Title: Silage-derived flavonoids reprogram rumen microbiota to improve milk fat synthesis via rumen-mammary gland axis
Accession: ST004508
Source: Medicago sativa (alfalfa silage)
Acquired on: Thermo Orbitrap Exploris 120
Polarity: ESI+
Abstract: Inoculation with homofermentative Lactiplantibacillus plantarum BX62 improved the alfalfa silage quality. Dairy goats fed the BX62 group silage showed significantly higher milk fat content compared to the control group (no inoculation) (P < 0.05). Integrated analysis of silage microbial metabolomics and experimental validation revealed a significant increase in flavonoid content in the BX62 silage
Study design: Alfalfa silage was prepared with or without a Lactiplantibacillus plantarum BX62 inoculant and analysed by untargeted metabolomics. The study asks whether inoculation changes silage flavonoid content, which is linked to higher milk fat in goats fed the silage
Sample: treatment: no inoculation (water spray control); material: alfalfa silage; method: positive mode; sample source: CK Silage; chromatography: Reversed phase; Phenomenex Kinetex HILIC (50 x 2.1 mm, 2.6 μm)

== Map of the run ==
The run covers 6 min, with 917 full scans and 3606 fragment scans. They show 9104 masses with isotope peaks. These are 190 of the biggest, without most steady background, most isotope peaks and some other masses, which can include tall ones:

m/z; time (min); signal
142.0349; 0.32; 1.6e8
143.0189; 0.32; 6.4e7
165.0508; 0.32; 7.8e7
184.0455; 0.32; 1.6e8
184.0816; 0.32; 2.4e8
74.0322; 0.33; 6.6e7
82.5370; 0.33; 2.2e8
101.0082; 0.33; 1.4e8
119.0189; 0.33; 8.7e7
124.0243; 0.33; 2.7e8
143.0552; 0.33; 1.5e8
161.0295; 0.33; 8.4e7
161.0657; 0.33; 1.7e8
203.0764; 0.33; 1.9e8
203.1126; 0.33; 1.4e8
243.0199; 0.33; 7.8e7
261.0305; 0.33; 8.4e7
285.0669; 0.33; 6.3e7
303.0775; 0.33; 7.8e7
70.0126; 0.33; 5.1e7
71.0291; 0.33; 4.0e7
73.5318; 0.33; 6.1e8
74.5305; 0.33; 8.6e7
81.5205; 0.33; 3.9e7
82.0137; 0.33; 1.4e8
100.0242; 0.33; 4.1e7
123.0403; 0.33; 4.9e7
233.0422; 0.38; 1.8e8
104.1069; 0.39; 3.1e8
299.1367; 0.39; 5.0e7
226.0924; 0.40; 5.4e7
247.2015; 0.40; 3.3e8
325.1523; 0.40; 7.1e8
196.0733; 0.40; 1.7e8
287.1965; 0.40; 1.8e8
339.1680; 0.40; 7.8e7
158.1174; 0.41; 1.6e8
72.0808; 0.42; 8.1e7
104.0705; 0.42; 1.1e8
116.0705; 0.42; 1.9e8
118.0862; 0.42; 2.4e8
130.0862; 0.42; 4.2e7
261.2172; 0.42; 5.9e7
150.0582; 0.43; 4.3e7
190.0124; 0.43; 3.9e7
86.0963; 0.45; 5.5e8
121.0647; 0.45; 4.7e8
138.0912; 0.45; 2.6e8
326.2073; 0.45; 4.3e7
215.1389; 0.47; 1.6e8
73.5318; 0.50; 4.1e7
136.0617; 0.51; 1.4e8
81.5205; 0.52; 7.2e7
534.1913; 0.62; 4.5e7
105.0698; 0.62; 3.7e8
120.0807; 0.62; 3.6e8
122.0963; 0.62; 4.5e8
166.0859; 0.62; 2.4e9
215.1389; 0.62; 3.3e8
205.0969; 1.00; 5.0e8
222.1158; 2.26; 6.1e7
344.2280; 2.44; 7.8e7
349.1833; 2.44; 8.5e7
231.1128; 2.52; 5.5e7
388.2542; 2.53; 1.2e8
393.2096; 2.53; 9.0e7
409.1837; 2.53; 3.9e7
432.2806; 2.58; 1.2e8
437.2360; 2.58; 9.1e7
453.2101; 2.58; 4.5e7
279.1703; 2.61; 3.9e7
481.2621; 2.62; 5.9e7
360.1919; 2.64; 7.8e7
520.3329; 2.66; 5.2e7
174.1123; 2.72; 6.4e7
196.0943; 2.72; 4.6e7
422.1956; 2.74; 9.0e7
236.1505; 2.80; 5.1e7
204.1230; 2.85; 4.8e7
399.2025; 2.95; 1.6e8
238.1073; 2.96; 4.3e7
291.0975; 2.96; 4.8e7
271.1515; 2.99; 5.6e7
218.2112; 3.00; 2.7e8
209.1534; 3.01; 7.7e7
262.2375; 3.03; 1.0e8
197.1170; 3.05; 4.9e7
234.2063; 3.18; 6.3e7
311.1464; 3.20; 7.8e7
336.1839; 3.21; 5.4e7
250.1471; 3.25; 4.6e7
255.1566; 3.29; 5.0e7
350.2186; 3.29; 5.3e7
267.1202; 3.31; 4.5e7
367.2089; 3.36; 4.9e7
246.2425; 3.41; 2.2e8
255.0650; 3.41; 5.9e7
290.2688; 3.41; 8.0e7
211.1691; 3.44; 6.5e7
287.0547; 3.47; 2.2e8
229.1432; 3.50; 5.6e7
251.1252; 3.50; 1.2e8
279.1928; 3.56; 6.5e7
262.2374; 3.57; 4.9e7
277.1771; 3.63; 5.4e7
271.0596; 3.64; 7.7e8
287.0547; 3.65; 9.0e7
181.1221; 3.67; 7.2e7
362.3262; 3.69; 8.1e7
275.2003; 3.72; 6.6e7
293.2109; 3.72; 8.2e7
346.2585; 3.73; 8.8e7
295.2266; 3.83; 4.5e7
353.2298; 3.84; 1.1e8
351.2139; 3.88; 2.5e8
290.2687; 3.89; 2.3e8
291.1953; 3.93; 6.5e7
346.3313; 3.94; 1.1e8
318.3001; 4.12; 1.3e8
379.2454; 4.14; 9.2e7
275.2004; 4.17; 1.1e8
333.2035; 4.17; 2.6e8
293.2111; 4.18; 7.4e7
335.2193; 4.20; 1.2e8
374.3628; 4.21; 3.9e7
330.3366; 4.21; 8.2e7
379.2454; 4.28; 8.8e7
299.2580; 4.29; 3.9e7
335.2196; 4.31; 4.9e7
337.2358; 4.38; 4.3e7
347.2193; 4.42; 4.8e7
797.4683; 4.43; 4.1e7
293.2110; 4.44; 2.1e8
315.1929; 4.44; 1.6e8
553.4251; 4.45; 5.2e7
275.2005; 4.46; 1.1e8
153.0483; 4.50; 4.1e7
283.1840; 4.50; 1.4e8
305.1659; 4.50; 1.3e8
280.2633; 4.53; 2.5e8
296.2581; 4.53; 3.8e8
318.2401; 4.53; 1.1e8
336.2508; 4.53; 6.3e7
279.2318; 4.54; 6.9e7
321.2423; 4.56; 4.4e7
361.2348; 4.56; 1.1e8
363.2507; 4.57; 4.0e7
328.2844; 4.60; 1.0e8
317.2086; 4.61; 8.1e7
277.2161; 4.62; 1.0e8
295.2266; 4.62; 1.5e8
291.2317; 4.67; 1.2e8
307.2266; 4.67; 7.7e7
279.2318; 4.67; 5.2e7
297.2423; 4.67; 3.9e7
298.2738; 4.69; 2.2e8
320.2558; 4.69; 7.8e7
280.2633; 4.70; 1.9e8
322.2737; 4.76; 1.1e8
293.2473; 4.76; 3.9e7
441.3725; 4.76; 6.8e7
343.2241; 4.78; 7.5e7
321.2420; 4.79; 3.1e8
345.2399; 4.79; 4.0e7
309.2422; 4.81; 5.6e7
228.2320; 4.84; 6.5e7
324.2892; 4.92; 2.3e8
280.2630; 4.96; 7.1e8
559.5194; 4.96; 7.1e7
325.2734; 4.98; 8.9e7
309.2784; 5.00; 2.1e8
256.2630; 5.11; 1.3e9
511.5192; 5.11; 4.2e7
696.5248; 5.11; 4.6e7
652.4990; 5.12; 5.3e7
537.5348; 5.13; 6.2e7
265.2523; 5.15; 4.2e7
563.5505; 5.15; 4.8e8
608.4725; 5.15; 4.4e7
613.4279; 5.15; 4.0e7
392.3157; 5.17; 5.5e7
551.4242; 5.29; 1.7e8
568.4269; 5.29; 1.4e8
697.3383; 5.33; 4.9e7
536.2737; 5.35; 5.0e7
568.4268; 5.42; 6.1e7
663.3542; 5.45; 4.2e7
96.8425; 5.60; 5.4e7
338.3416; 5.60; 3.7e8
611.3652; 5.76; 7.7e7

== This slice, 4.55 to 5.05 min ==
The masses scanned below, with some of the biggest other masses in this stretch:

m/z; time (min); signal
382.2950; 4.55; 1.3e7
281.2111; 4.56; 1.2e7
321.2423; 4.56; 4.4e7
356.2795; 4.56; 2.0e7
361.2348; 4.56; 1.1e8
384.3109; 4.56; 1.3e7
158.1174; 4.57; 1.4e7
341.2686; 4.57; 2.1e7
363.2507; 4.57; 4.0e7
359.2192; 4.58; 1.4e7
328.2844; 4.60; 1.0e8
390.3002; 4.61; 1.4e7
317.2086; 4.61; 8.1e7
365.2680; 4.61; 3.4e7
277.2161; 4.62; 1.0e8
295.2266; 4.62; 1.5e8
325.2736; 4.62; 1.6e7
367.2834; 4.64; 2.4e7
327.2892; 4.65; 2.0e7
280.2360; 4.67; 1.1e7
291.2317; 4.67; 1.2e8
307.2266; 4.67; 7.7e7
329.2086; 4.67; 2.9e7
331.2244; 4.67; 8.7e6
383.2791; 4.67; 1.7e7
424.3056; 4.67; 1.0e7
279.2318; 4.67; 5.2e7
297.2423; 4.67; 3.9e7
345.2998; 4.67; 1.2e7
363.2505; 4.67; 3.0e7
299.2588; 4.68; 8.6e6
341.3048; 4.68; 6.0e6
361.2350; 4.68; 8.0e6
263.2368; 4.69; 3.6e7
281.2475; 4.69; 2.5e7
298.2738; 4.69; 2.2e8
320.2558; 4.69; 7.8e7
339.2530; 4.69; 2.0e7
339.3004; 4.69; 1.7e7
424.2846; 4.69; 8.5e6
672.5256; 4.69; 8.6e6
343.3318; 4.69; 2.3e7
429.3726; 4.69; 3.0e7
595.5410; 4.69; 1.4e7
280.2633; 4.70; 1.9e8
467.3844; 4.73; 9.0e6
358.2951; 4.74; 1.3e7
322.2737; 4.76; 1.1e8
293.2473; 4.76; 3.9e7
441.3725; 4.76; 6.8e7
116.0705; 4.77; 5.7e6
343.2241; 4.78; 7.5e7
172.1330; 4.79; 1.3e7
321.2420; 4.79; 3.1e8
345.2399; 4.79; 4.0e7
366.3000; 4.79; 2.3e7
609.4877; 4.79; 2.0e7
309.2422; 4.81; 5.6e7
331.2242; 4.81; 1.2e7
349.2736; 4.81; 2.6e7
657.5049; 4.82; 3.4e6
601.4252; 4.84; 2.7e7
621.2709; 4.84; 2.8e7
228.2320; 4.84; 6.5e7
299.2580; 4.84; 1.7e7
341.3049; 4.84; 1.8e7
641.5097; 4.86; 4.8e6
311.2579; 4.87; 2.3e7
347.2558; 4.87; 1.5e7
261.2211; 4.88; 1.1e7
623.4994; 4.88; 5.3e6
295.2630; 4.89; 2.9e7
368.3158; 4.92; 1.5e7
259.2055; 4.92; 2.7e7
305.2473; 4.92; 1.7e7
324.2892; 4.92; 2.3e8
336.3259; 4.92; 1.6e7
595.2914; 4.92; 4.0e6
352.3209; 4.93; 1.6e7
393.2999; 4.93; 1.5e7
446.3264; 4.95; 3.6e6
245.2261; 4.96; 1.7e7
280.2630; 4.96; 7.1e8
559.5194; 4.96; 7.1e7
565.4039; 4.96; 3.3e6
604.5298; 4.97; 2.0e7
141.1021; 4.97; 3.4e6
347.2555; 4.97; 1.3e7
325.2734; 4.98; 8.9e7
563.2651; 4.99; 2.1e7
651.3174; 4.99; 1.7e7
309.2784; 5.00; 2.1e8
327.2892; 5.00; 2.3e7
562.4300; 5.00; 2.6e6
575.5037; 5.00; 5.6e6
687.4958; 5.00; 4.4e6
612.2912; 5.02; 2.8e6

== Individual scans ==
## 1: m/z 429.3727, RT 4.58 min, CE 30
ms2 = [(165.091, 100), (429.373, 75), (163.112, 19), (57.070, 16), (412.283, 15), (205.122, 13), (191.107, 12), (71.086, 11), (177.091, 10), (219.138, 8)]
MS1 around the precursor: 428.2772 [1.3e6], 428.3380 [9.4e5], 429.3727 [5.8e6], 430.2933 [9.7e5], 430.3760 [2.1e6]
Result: Composition C29H49O2+; not identified further. Confidence 0.99. Likely class: Prenol lipids.
Peak assignments:
- 429.373 precursor
- 219.138 C14H19O2+
- 205.122 C13H17O2+
- 191.107 C12H15O2+
- 177.091 C11H13O2+
- 165.091 C10H13O2+
- 163.112 C11H15O+
- 71.086 C5H11+
- 57.070 C4H9+

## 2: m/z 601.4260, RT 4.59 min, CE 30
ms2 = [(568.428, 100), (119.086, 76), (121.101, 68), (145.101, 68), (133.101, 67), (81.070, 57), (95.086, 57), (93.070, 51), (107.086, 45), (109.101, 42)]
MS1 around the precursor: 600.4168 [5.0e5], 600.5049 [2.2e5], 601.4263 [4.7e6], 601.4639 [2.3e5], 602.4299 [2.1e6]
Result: Composition C40H57O4+; not identified further. Confidence 1.00. Likely class: Prenol lipids.
Peak assignments:
- 145.101 C11H13+
- 133.101 C10H13+
- 121.101 C9H13+
- 119.086 C9H11+
- 109.101 C8H13+
- 107.086 C8H11+
- 95.086 C7H11+
- 93.070 C7H9+
- 81.070 C6H9+

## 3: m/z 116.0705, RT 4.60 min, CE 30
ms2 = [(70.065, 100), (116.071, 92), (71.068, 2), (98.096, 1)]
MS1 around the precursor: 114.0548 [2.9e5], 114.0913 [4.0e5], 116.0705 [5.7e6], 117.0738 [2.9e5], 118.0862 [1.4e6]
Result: C5H10NO2+; most likely C5H9NO2 as [M+H]+. No structure assigned. Confidence 0.75. Likely class: Carboxylic acids and derivatives.
Peak assignments:
- 116.071 precursor
- 70.065 C4H8N+ (loss of CH2O2)
Structure candidates for C5H9NO2 [M+H]+, most likely first:
- Proline, O=C(O)C1CCCN1 0.34
- 2-amino-3-methylbut-3-enoic acid, C=C(C)C(N)C(=O)O 0.04
- Allylglycine, C=CCC(N)C(=O)O 0.03
- something else 0.59

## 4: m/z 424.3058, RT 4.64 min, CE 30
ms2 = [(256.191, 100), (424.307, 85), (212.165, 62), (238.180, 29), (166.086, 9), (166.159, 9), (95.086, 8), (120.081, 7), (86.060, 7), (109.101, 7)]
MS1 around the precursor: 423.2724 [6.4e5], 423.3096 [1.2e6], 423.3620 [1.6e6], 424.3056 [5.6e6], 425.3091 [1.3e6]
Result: Best ion formula, uncertain: C24H42NO5+. Confidence 0.70.
Peak assignments:
- 424.307 precursor
- 256.191 C14H26NO3+ (loss of C10H16O2)
- 238.180 C14H24NO2+ (loss of C10H18O3)
- 212.165 C12H22NO2+
- 166.159 C11H20N+
- 166.086 C9H12NO2+
- 120.081 C8H10N+
- 109.101 C8H13+
- 95.086 C7H11+
- 86.060 C4H8NO+

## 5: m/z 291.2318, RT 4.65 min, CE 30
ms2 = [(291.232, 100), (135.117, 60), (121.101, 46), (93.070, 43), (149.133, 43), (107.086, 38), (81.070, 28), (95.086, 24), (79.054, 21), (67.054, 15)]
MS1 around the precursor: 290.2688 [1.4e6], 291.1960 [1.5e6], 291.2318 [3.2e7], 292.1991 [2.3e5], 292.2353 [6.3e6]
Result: Composition C19H31O2+; not identified further. Confidence 1.00. Likely class: Fatty Acyls.
Peak assignments:
- 291.232 precursor
- 149.133 C11H17+ (loss of C8H14O2)
- 135.117 C10H15+ (loss of C9H16O2)
- 121.101 C9H13+ (loss of C10H18O2)
- 107.086 C8H11+ (loss of C11H20O2)
- 95.086 C7H11+ (loss of C12H20O2)
- 93.070 C7H9+ (loss of C12H22O2)
- 81.070 C6H9+
- 79.054 C6H7+
- 67.054 C5H7+

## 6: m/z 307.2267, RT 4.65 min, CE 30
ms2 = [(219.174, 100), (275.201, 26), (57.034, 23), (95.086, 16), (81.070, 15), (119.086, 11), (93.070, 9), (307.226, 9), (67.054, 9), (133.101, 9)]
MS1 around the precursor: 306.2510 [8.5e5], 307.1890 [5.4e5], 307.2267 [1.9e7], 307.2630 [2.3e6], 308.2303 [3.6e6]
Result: Composition C19H31O3+; not identified further. Confidence 1.00.
Peak assignments:
- 307.226 precursor
- 275.201 C18H27O2+ (loss of CH4O)
- 219.174 C15H23O+ (loss of C4H8O2)
- 133.101 C10H13+ (loss of C9H18O3)
- 119.086 C9H11+ (loss of C10H20O3)
- 95.086 C7H11+
- 93.070 C7H9+
- 81.070 C6H9+
- 67.054 C5H7+
- 57.034 C3H5O+

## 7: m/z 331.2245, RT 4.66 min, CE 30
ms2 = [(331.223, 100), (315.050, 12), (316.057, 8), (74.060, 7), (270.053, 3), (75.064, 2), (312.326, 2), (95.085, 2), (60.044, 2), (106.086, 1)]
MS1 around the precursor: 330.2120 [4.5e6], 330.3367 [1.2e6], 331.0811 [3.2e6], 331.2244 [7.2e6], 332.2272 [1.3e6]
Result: Composition C19H32NaO3+; not identified further. Another ion of the same compound would help confirm this.

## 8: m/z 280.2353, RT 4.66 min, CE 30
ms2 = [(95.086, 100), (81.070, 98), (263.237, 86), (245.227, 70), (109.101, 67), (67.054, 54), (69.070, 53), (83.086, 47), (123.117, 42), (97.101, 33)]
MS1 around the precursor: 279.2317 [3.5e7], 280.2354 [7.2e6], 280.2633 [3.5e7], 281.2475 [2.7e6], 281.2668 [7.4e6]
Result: Composition C18H31O2+; not identified further. Confidence 0.94. Likely class: Fatty Acyls. What was isolated is the M+1 isotope of that ion. The spectrum may be mixed.

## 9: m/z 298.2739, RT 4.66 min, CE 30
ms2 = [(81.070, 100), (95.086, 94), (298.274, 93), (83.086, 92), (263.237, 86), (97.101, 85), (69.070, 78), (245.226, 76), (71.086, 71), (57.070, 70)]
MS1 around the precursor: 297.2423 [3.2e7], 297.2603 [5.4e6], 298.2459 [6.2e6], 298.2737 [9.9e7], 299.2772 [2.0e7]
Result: Composition C18H36NO2+; not identified further. Confidence 1.00. Likely class: Fatty Acyls.
Peak assignments:
- 298.274 precursor
- 263.237 C18H31O+ (loss of H2O + NH3)
- 245.226 C18H29+ (loss of 2 H2O + NH3)
- 97.101 C7H13+
- 95.086 C7H11+
- 83.086 C6H11+
- 81.070 C6H9+
- 71.086 C5H11+
- 69.070 C5H9+
- 57.070 C4H9+

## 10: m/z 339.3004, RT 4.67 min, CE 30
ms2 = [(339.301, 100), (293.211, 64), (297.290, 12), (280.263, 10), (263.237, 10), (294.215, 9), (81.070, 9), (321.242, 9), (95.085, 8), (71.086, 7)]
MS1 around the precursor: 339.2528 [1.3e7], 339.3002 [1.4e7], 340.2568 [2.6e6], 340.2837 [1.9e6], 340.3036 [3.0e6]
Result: Composition C20H39N2O2+; not identified further. Another ion of the same compound would help confirm this. The spectrum may be mixed.

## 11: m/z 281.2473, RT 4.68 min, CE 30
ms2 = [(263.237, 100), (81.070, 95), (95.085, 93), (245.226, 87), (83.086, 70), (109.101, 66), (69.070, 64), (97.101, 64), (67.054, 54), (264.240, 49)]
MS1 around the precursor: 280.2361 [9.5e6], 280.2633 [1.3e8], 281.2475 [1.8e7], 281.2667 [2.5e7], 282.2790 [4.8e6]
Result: Comes out with scan 9, and the two masses fit one molecule, C18H35NO2, as [M+H]+ there and [M+H-NH3]+ here. That would make the ion C18H33O2+.
Peak assignments:
- 263.237 C18H31O+ (loss of H2O)
- 245.226 C18H29+ (loss of 2 H2O)
- 109.101 C8H13+ (loss of C10H20O2)
- 97.101 C7H13+ (loss of C11H20O2)
- 95.085 C7H11+ (loss of C11H22O2)
- 83.086 C6H11+ (loss of C12H22O2)
- 81.070 C6H9+
- 69.070 C5H9+
- 67.054 C5H7+

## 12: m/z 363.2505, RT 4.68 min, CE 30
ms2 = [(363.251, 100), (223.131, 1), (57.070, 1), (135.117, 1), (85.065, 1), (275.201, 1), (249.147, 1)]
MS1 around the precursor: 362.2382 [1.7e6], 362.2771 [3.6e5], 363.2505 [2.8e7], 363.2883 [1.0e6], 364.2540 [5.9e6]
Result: Composition C20H36NaO4+; not identified further. Another ion of the same compound would help confirm this. Confidence 0.98.
Peak assignments:
- 363.251 precursor
- 275.201 C18H27O2+
- 249.147 C13H22NaO3+ (loss of C7H14O)
- 223.131 C11H20NaO3+ (loss of C9H16O)
- 135.117 C10H15+
- 85.065 C5H9O+
- 57.070 C4H9+

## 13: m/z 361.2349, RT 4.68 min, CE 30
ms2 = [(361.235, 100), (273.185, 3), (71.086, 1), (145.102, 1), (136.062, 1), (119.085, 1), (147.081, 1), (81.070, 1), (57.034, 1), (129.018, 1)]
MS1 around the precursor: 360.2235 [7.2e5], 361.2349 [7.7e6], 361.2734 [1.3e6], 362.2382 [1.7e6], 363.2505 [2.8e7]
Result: Composition C20H34NaO4+; not identified further. This scan alone may not settle the call. Confidence 0.97.
Peak assignments:
- 361.235 precursor
- 273.185 C18H25O2+
- 147.081 C10H11O+
- 145.102 C11H13+
- 129.018 C5H5O4+
- 119.085 C9H11+
- 81.070 C6H9+
- 71.086 C5H11+
- 57.034 C3H5O+

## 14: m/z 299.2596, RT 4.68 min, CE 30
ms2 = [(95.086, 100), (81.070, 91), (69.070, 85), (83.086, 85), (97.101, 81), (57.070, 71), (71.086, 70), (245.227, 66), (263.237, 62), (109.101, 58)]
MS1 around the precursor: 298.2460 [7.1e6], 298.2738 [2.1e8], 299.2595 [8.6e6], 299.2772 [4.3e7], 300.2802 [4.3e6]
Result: Composition C18H35O3+; not identified further. Confidence 1.00.
Peak assignments:
- 263.237 C18H31O+ (loss of 2 H2O)
- 245.227 C18H29+ (loss of 3 H2O)
- 109.101 C8H13+ (loss of C10H22O3)
- 97.101 C7H13+
- 95.086 C7H11+
- 83.086 C6H11+
- 81.070 C6H9+
- 71.086 C5H11+
- 69.070 C5H9+
- 57.070 C4H9+

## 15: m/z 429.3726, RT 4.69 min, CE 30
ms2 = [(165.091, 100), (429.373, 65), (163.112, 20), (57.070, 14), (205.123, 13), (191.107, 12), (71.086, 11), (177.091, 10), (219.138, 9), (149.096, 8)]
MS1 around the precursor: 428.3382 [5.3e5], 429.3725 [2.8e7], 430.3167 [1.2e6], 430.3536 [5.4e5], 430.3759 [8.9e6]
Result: Composition C29H49O2+; not identified further. Confidence 0.99. Likely class: Prenol lipids.
Peak assignments:
- 429.373 precursor
- 219.138 C14H19O2+
- 205.123 C13H17O2+
- 191.107 C12H15O2+
- 177.091 C11H13O2+
- 165.091 C10H13O2+
- 163.112 C11H15O+
- 149.096 C10H13O+
- 71.086 C5H11+
- 57.070 C4H9+

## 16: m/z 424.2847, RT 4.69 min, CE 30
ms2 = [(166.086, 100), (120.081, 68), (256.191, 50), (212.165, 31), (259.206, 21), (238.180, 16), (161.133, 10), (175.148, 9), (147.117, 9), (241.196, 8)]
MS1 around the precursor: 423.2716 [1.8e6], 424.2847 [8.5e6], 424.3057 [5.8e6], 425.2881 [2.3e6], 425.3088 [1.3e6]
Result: C27H38NO3+; most likely C27H37NO3 as [M+H]+. No structure assigned. Confidence 0.92. Likely class: Carboxylic acids and derivatives.
Peak assignments:
- 259.206 C18H27O+ (loss of C9H11NO2)
- 256.191 C14H26NO3+ (loss of C13H12)
- 241.196 C18H25+ (loss of C9H13NO3)
- 238.180 C14H24NO2+ (loss of C13H14O)
- 212.165 C12H22NO2+
- 175.148 C13H19+
- 166.086 C9H12NO2+
- 161.133 C12H17+
- 147.117 C11H15+
- 120.081 C8H10N+

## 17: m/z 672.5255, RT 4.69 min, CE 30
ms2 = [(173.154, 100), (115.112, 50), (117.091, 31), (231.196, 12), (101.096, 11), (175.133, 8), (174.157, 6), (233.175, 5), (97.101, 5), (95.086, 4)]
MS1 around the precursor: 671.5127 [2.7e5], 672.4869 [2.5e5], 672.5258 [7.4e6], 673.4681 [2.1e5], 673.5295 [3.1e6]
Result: C34H74NO11+; most likely C34H70O11 as [M+NH4]+. No structure assigned. Confidence 0.94. Likely class: Organooxygen compounds.
Peak assignments:
- 233.175 C12H25O4+
- 231.196 C13H27O3+
- 175.133 C9H19O3+
- 173.154 C10H21O2+
- 117.091 C6H13O2+
- 115.112 C7H15O+
- 101.096 C6H13O+
- 97.101 C7H13+
- 95.086 C7H11+
Structure candidates for C34H70O11 [M+NH4]+, most likely first:
- CCCCOC(C)COC(C)COC(C)COC(C)COC(C)COC(C)COC(C)COC(C)COC(C)COC(C)CO 0.15
- CCCCOCC(C)OCC(C)OCC(C)OCC(C)OCC(C)OCC(C)OCC(C)OCC(C)OCC(C)OCC(C)O (in silico) 0.12
- something else 0.73

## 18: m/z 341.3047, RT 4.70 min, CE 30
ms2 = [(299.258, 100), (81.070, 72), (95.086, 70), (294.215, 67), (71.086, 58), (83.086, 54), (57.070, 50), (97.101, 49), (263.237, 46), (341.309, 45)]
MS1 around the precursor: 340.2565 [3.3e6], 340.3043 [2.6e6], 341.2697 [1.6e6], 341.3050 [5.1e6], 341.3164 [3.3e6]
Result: C21H41O3+; most likely C21H40O3 as [M+H]+. No structure assigned. Confidence 0.88. The spectrum may be mixed.
Peak assignments:
- 299.258 C18H35O3+ (loss of C3H6)
- 263.237 C18H31O+
- 97.101 C7H13+
- 95.086 C7H11+
- 83.086 C6H11+
- 81.070 C6H9+
- 71.086 C5H11+
- 57.070 C4H9+

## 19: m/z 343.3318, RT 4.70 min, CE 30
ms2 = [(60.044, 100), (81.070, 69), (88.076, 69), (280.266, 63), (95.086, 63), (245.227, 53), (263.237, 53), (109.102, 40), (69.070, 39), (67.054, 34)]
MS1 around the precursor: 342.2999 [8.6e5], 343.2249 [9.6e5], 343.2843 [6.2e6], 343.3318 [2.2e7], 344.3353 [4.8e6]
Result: Formula candidates: C20H43N2O2+ 0.65. The first would be C20H42N2O2 as [M+H]+. Assuming C20H43N2O2+: assigned ions: 109.102 C8H13+, 95.086 C7H11+, 88.076 C4H10NO+, 81.070 C6H9+, 69.070 C5H9+, 67.054 C5H7+, 60.044 C2H6NO+.

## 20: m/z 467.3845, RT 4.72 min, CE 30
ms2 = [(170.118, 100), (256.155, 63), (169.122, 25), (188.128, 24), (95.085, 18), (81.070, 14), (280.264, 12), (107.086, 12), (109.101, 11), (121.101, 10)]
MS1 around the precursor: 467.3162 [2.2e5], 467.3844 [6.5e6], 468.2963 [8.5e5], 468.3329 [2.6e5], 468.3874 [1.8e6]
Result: Formula candidates: C27H51N2O4+ 0.80. The first would be C27H50N2O4 as [M+H]+. Assuming C27H51N2O4+: fragments: 280.264 C18H34NO+, 256.155 C13H22NO4+, 188.128 C9H18NO3+, 170.118 C9H16NO2+, 169.122 C10H17O2+, 121.101 C9H13+, 109.101 C8H13+, 107.086 C8H11+, 95.085 C7H11+, 81.070 C6H9+.

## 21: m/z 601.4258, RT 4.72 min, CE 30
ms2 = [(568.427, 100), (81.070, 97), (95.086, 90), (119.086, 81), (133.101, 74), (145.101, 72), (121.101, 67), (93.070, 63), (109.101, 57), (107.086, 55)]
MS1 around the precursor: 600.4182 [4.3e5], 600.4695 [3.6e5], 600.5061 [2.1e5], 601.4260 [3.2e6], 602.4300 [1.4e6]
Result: Composition C40H57O4+; not identified further. Confidence 1.00. Likely class: Prenol lipids.
Peak assignments:
- 145.101 C11H13+
- 133.101 C10H13+
- 121.101 C9H13+
- 119.086 C9H11+
- 109.101 C8H13+
- 107.086 C8H11+
- 95.086 C7H11+
- 93.070 C7H9+
- 81.070 C6H9+

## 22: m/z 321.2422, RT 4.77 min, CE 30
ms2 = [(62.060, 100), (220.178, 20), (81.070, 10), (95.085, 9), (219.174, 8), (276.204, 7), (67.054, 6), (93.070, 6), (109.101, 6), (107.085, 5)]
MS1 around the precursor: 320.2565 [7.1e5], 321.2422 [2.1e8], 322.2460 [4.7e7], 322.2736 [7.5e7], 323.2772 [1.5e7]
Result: Composition C20H33O3+; not identified further. This scan alone may not settle the call. Much of the strong signal is not assigned to this ion.

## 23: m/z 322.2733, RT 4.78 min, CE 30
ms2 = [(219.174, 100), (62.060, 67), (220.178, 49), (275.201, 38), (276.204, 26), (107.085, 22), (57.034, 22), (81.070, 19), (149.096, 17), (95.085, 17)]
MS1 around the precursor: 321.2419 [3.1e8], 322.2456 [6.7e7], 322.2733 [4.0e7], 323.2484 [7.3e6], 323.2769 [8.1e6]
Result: Best ion formula, uncertain: C20H36NO2+. Confidence 0.65. The spectrum may be mixed.
Peak assignments:
- 219.174 C15H23O+ (loss of C5H13NO)
- 149.096 C10H13O+ (loss of C10H23NO)
- 107.085 C8H11+
- 95.085 C7H11+
- 81.070 C6H9+
- 62.060 C2H8NO+
- 57.034 C3H5O+

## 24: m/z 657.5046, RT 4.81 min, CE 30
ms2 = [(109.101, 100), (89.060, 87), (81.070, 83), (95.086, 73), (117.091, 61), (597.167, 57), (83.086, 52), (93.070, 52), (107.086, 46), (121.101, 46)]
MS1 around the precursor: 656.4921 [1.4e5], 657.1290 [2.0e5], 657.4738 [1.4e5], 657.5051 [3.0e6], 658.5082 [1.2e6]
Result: Formula candidates: C36H69N2O8+ 0.78. Assuming C36H69N2O8+: fragment formulas: 121.101 C9H13+, 117.091 C6H13O2+, 109.101 C8H13+, 107.086 C8H11+, 95.086 C7H11+, 93.070 C7H9+, 83.086 C6H11+, 81.070 C6H9+.

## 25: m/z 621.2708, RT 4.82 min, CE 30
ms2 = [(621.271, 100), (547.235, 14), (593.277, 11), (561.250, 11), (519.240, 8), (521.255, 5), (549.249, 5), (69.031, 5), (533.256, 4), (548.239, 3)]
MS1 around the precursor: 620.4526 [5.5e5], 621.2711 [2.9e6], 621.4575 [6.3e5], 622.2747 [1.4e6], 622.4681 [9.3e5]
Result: Best ion formula, uncertain: C36H37N4O6+. Confidence 0.55.
Peak assignments:
- 621.271 precursor
- 593.277 C35H37N4O5+ (loss of CO)
- 561.250 C34H33N4O4+ (loss of C2H4O2)
- 549.249 C33H33N4O4+ (loss of C3H4O2)
- 547.235 C33H31N4O4+ (loss of C3H6O2)
- 521.255 C32H33N4O3+ (loss of C4H4O3)
- 519.240 C32H31N4O3+ (loss of C4H6O3)

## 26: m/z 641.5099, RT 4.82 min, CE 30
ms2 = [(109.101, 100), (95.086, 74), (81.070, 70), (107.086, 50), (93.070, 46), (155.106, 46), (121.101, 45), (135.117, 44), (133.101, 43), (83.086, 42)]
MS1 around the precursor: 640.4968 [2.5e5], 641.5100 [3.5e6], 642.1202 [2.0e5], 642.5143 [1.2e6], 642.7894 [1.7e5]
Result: Fragments with one fitting formula: 155.106 C9H15O2+, 135.117 C10H15+, 133.101 C10H13+, 121.101 C9H13+, 109.101 C8H13+, 107.086 C8H11+, 95.086 C7H11+, 93.070 C7H9+, 83.086 C6H11+, 81.070 C6H9+.

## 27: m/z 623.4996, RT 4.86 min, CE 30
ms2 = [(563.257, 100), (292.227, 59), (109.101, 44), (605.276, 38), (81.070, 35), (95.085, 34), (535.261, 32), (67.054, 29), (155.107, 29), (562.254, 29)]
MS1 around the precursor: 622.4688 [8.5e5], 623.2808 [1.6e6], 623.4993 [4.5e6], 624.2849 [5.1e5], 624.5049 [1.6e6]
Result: Fragments with one fitting formula: 155.107 C9H15O2+, 109.101 C8H13+, 95.085 C7H11+, 81.070 C6H9+, 67.054 C5H7+.

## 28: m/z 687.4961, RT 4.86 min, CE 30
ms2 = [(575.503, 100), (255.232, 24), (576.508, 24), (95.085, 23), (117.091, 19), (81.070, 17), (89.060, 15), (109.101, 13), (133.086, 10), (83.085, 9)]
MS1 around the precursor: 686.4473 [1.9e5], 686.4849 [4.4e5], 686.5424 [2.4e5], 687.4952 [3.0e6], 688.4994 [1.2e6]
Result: C38H72O8P+; most likely C38H71O8P as [M+H]+. No structure assigned. Confidence 0.81. Likely class: Glycerophospholipids.
Peak assignments:
- 575.503 C37H67O4+ (loss of CH5O4P)
- 255.232 C16H31O2+
- 117.091 C6H13O2+
- 109.101 C8H13+
- 95.085 C7H11+
- 83.085 C6H11+
- 81.070 C6H9+
Structure candidates for C38H71O8P [M+H]+, most likely first:
- CCCCCC=CCC=CCCCCCCCC(=O)OC(COC(=O)CCCCCCCCCCCCCCC)COP(=O)(O)OC 0.21
- CCCCCCCC=CCCCCCCCC(=O)OCC(COP(=O)(O)OC)OC(=O)CCCCCCCC=CCCCCCCC 0.05
- something else 0.74

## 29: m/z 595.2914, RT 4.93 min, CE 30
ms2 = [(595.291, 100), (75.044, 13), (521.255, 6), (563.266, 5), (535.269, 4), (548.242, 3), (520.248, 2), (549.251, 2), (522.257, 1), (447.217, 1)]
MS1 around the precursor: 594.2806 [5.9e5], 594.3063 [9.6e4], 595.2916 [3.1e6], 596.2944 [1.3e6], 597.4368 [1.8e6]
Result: Best ion formula, uncertain: C35H39N4O5+. Confidence 0.71. Likely class: Tetrapyrroles and derivatives.
Peak assignments:
- 595.291 precursor
- 563.266 C34H35N4O4+ (loss of CH4O)
- 549.251 C33H33N4O4+ (loss of C2H6O)
- 535.269 C33H35N4O3+ (loss of C2H4O2)
- 521.255 C32H33N4O3+ (loss of C3H6O2)
- 520.248 C34H34NO4+ (loss of CH5N3O)
- 75.044 C3H7O2+
Structure candidates for C35H38N4O5 [M+H]+, most likely first:
- COC=Cc1c(C)c2cc3nc(cc4nc(cc5cc(C)c(cc1[nH]2)[nH]5)C(C)=C4CCC(=O)OC)C(CCC(=O)OC)=C3C 0.09
- COC=Cc1c(C)c2cc3cc(C)c(cc4nc(cc5nc(cc1[nH]2)C(C)=C5CCC(=O)OC)C(CCC(=O)OC)=C4C)[nH]3 0.08
- C=Cc1c(C)c2cc3[nH]c(cc4nc(cc5nc(cc1[nH]2)C(C)=C5CCC(=O)O)C(CCC(=O)O)=C4C)c(C)c3C(C)OC 0.06
- something else 0.77

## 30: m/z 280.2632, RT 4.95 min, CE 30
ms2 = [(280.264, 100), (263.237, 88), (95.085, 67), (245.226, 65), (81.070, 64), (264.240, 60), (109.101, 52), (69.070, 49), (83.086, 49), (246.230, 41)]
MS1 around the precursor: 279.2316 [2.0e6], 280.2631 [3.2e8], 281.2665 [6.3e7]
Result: A weak lead: FA 18:2 amide, C18H33NO, [M+H]+. Confidence 0.51.
Peak assignments:
- 280.264 precursor
- 263.237 C18H31O+ (loss of NH3)
- 245.226 C18H29+ (loss of H2O + NH3)
- 109.101 C8H13+ (loss of C10H21NO)
- 95.085 C7H11+ (loss of C11H23NO)
- 83.086 C6H11+ (loss of C12H23NO)
- 81.070 C6H9+ (loss of C12H25NO)
- 69.070 C5H9+

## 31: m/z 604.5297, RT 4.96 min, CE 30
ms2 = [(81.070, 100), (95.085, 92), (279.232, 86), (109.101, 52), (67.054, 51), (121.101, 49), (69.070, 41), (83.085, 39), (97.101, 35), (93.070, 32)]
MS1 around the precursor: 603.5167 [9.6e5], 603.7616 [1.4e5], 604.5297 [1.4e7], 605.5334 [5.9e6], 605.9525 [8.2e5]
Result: Composition C38H70NO4+; not identified further. Confidence 0.96.
Peak assignments:
- 279.232 C18H31O2+
- 121.101 C9H13+
- 109.101 C8H13+
- 97.101 C7H13+
- 95.085 C7H11+
- 93.070 C7H9+
- 83.085 C6H11+
- 81.070 C6H9+
- 69.070 C5H9+
- 67.054 C5H7+

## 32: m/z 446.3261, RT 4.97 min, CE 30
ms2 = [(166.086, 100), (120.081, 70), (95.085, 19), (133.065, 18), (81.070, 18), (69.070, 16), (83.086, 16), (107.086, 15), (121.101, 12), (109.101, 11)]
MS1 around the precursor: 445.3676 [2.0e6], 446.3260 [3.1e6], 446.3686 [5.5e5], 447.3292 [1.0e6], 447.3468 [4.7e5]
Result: Composition C27H44NO4+; not identified further. Confidence 1.00. Likely class: Carboxylic acids and derivatives.
Peak assignments:
- 166.086 C9H12NO2+
- 133.065 C9H9O+
- 121.101 C9H13+
- 120.081 C8H10N+
- 109.101 C8H13+
- 107.086 C8H11+
- 95.085 C7H11+
- 83.086 C6H11+
- 81.070 C6H9+
- 69.070 C5H9+

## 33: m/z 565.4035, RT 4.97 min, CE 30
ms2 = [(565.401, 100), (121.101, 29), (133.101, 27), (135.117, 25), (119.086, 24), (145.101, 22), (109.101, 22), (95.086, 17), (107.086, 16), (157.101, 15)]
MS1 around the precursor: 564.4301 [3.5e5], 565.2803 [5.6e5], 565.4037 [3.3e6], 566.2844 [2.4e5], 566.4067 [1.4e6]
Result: Best ion formula, uncertain: C40H53O2+. Confidence 0.77.
Peak assignments:
- 565.401 precursor
- 157.101 C12H13+
- 145.101 C11H13+
- 135.117 C10H15+
- 133.101 C10H13+
- 121.101 C9H13+
- 119.086 C9H11+
- 109.101 C8H13+
- 107.086 C8H11+
- 95.086 C7H11+

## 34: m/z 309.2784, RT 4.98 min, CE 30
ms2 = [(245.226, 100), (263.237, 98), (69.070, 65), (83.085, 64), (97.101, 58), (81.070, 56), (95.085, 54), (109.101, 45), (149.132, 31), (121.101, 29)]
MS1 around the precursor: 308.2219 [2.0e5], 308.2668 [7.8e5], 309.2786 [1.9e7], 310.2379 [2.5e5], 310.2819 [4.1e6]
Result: C20H37O2+; most likely C20H36O2 as [M+H]+. No structure assigned. Confidence 0.70. Likely class: Fatty Acyls.
Peak assignments:
- 263.237 C18H31O+ (loss of C2H6O)
- 245.226 C18H29+
- 149.132 C11H17+ (loss of C9H20O2)
- 121.101 C9H13+ (loss of C11H24O2)
- 109.101 C8H13+
- 97.101 C7H13+
- 95.085 C7H11+
- 83.085 C6H11+
- 81.070 C6H9+
- 69.070 C5H9+

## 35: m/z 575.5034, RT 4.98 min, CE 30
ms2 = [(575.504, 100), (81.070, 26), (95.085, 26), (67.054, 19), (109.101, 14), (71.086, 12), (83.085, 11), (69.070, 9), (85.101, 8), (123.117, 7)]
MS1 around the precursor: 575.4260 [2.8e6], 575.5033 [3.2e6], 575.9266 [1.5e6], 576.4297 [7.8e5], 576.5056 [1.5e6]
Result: Comes out with scan 28, whose fragments include this mass, so it may be a piece broken off in the ion source. From this scan alone: Best ion formula, uncertain: C37H67O4+. This spectrum alone may not be enough to confirm it. Confidence 0.65. The spectrum may be mixed.
Peak assignments:
- 575.504 precursor
- 123.117 C9H15+
- 109.101 C8H13+
- 95.085 C7H11+
- 85.101 C6H13+
- 83.085 C6H11+
- 81.070 C6H9+
- 71.086 C5H11+
- 69.070 C5H9+
- 67.054 C5H7+

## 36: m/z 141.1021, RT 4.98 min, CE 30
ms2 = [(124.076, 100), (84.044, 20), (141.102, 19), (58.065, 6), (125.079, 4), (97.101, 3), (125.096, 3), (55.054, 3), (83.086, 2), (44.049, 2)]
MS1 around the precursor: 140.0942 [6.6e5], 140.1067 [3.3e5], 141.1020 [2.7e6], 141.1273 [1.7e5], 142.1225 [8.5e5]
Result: Composition C7H13N2O+; not identified further. Confidence 1.00.
Peak assignments:
- 141.102 precursor
- 124.076 C7H10NO+ (loss of NH3)
- 84.044 C4H6NO+ (loss of C3H7N)
- 58.065 C3H8N+ (loss of C4H5NO)

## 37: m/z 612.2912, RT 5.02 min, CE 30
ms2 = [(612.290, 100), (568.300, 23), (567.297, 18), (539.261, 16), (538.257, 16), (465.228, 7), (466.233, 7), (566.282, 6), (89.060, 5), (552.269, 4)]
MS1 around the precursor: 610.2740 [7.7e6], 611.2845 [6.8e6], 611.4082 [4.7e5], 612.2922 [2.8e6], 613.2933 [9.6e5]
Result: Best ion formula, uncertain: C35H39N4O6+. What was isolated is the M+1 isotope of that ion.

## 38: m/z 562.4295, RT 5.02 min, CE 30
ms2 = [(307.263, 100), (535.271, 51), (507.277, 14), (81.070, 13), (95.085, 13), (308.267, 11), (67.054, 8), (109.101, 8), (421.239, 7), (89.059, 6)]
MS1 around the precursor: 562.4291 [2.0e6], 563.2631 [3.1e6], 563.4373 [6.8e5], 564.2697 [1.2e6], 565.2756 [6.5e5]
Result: Best ion formula, uncertain: C28H61NNaO8+. Another ion of the same compound would help confirm this. Confidence 0.89.
Peak assignments:
- 307.263 C20H35O2+
- 109.101 C8H13+
- 95.085 C7H11+
- 81.070 C6H9+
- 67.054 C5H7+

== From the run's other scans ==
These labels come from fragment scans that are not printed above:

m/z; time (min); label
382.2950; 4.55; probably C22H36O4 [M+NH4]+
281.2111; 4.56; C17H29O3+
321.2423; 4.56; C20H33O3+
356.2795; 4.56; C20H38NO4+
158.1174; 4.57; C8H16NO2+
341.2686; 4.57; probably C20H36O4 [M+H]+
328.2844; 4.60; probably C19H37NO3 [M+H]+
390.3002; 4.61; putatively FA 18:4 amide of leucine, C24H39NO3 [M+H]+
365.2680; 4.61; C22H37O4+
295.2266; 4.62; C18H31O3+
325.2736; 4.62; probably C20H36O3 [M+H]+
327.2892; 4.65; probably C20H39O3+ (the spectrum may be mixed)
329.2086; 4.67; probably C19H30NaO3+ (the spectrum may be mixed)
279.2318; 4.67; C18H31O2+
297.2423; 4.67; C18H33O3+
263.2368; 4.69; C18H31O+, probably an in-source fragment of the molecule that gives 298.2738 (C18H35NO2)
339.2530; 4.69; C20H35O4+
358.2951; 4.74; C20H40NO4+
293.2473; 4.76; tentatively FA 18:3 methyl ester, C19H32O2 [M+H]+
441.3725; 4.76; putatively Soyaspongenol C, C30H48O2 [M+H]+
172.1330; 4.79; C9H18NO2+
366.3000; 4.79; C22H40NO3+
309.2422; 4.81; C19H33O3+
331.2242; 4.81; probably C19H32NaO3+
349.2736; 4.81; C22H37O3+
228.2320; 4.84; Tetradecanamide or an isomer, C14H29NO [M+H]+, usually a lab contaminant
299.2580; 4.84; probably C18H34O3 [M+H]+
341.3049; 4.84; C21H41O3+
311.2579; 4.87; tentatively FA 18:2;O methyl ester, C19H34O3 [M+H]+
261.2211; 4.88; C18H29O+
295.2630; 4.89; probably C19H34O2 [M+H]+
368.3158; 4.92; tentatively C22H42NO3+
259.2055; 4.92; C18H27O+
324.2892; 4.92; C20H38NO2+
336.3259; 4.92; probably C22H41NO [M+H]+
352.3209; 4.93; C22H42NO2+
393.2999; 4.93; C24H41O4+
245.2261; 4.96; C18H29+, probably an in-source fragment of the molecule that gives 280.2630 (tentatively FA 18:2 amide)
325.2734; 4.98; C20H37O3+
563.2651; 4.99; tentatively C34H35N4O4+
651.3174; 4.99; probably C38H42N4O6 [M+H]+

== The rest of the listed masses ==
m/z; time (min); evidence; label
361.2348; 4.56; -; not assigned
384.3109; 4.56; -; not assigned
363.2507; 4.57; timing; probably [M+Na]+ of the molecule that gives 341.2686 (C20H36O4)
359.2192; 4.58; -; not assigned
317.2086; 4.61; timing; probably [M+Na]+ of the molecule that gives 295.2266 (C18H30O3)
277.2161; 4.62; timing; probably [M+H-H2O]+ of the molecule that gives 295.2266 (C18H30O3)
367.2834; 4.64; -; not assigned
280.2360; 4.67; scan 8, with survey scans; probably an isotope peak of 279.2318
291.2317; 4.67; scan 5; C19H31O2+
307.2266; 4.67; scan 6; C19H31O3+
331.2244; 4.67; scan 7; probably C19H32NaO3+
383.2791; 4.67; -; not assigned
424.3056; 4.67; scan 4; tentatively C24H42NO5+
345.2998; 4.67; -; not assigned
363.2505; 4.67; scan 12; probably C20H36NaO4+
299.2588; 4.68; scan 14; C18H35O3+
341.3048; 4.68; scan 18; probably C21H40O3 [M+H]+ (the spectrum may be mixed)
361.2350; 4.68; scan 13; probably C20H34NaO4+
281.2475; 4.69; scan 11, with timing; probably [M+H-NH3]+ of the molecule that gives 298.2738 (C18H35NO2)
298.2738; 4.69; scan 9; C18H36NO2+, which with 320.2558, 280.2633, 595.5410, 281.2475 and 263.2368 fits [M+H]+ of C18H35NO2
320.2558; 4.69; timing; probably [M+Na]+ of the molecule that gives 298.2738 (C18H35NO2)
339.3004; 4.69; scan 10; probably C20H39N2O2+ (the spectrum may be mixed)
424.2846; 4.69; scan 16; probably C27H37NO3 [M+H]+
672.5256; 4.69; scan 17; probably C34H70O11 [M+NH4]+
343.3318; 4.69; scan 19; not assigned
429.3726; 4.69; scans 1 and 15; C29H49O2+
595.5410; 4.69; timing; probably [2M+H]+ of the molecule that gives 298.2738 (C18H35NO2)
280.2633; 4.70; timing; probably [M+H-H2O]+ of the molecule that gives 298.2738 (C18H35NO2)
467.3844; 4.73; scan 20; not assigned
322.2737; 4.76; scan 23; tentatively C20H36NO2+ (the spectrum may be mixed)
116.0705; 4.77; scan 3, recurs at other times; probably C5H9NO2 [M+H]+ (perhaps background, or a peak's tail)
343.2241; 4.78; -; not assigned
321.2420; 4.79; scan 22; probably C20H33O3+ (the spectrum may be mixed)
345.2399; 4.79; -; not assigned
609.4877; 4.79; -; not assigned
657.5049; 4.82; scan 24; not assigned
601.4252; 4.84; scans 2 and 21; C40H57O4+
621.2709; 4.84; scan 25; tentatively C36H37N4O6+
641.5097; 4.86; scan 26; not assigned
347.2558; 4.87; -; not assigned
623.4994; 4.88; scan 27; not assigned
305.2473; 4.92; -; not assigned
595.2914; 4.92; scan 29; tentatively C35H39N4O5+
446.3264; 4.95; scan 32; C27H44NO4+
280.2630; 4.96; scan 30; tentatively FA 18:2 amide, C18H33NO [M+H]+
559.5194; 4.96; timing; probably [2M+H]+ of the molecule that gives 280.2630 (tentatively FA 18:2 amide)
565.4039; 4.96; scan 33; tentatively C40H53O2+
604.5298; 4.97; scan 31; C38H70NO4+
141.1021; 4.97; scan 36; C7H13N2O+
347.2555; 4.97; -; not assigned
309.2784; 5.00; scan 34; probably C20H36O2 [M+H]+
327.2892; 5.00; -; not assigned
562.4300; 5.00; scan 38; tentatively C28H61NNaO8+
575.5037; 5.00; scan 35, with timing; C37H67O4+, probably an in-source fragment of the molecule that gives 687.4958 (C38H71O8P)
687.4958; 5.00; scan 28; probably C38H71O8P [M+H]+
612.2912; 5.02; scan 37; perhaps an isotope peak of C35H39N4O6+

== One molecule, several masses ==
- At 4.57 min, 2 masses probably come from one molecule, C20H36O4: 341.2686 [M+H]+ and 363.2507 [M+Na]+.
- At 4.62 min, 3 masses probably come from one molecule, C18H30O3: 295.2266 [M+H]+, 317.2086 [M+Na]+ and 277.2161 [M+H-H2O]+.
- At 4.69 min, 6 masses probably come from one molecule, C18H35NO2: 298.2738 [M+H]+, 320.2558 [M+Na]+, 280.2633 [M+H-H2O]+, 595.5410 [2M+H]+, 281.2475 [M+H-NH3]+ and 263.2368 fragment.
- At 4.96 min, 3 masses probably come from one molecule, tentatively FA 18:2 amide (C18H33NO): 280.2630 [M+H]+, 559.5194 [2M+H]+ and 245.2261 fragment.
- At 5.00 min, 2 masses probably come from one molecule, C38H71O8P: 687.4958 [M+H]+ and 575.5037 fragment.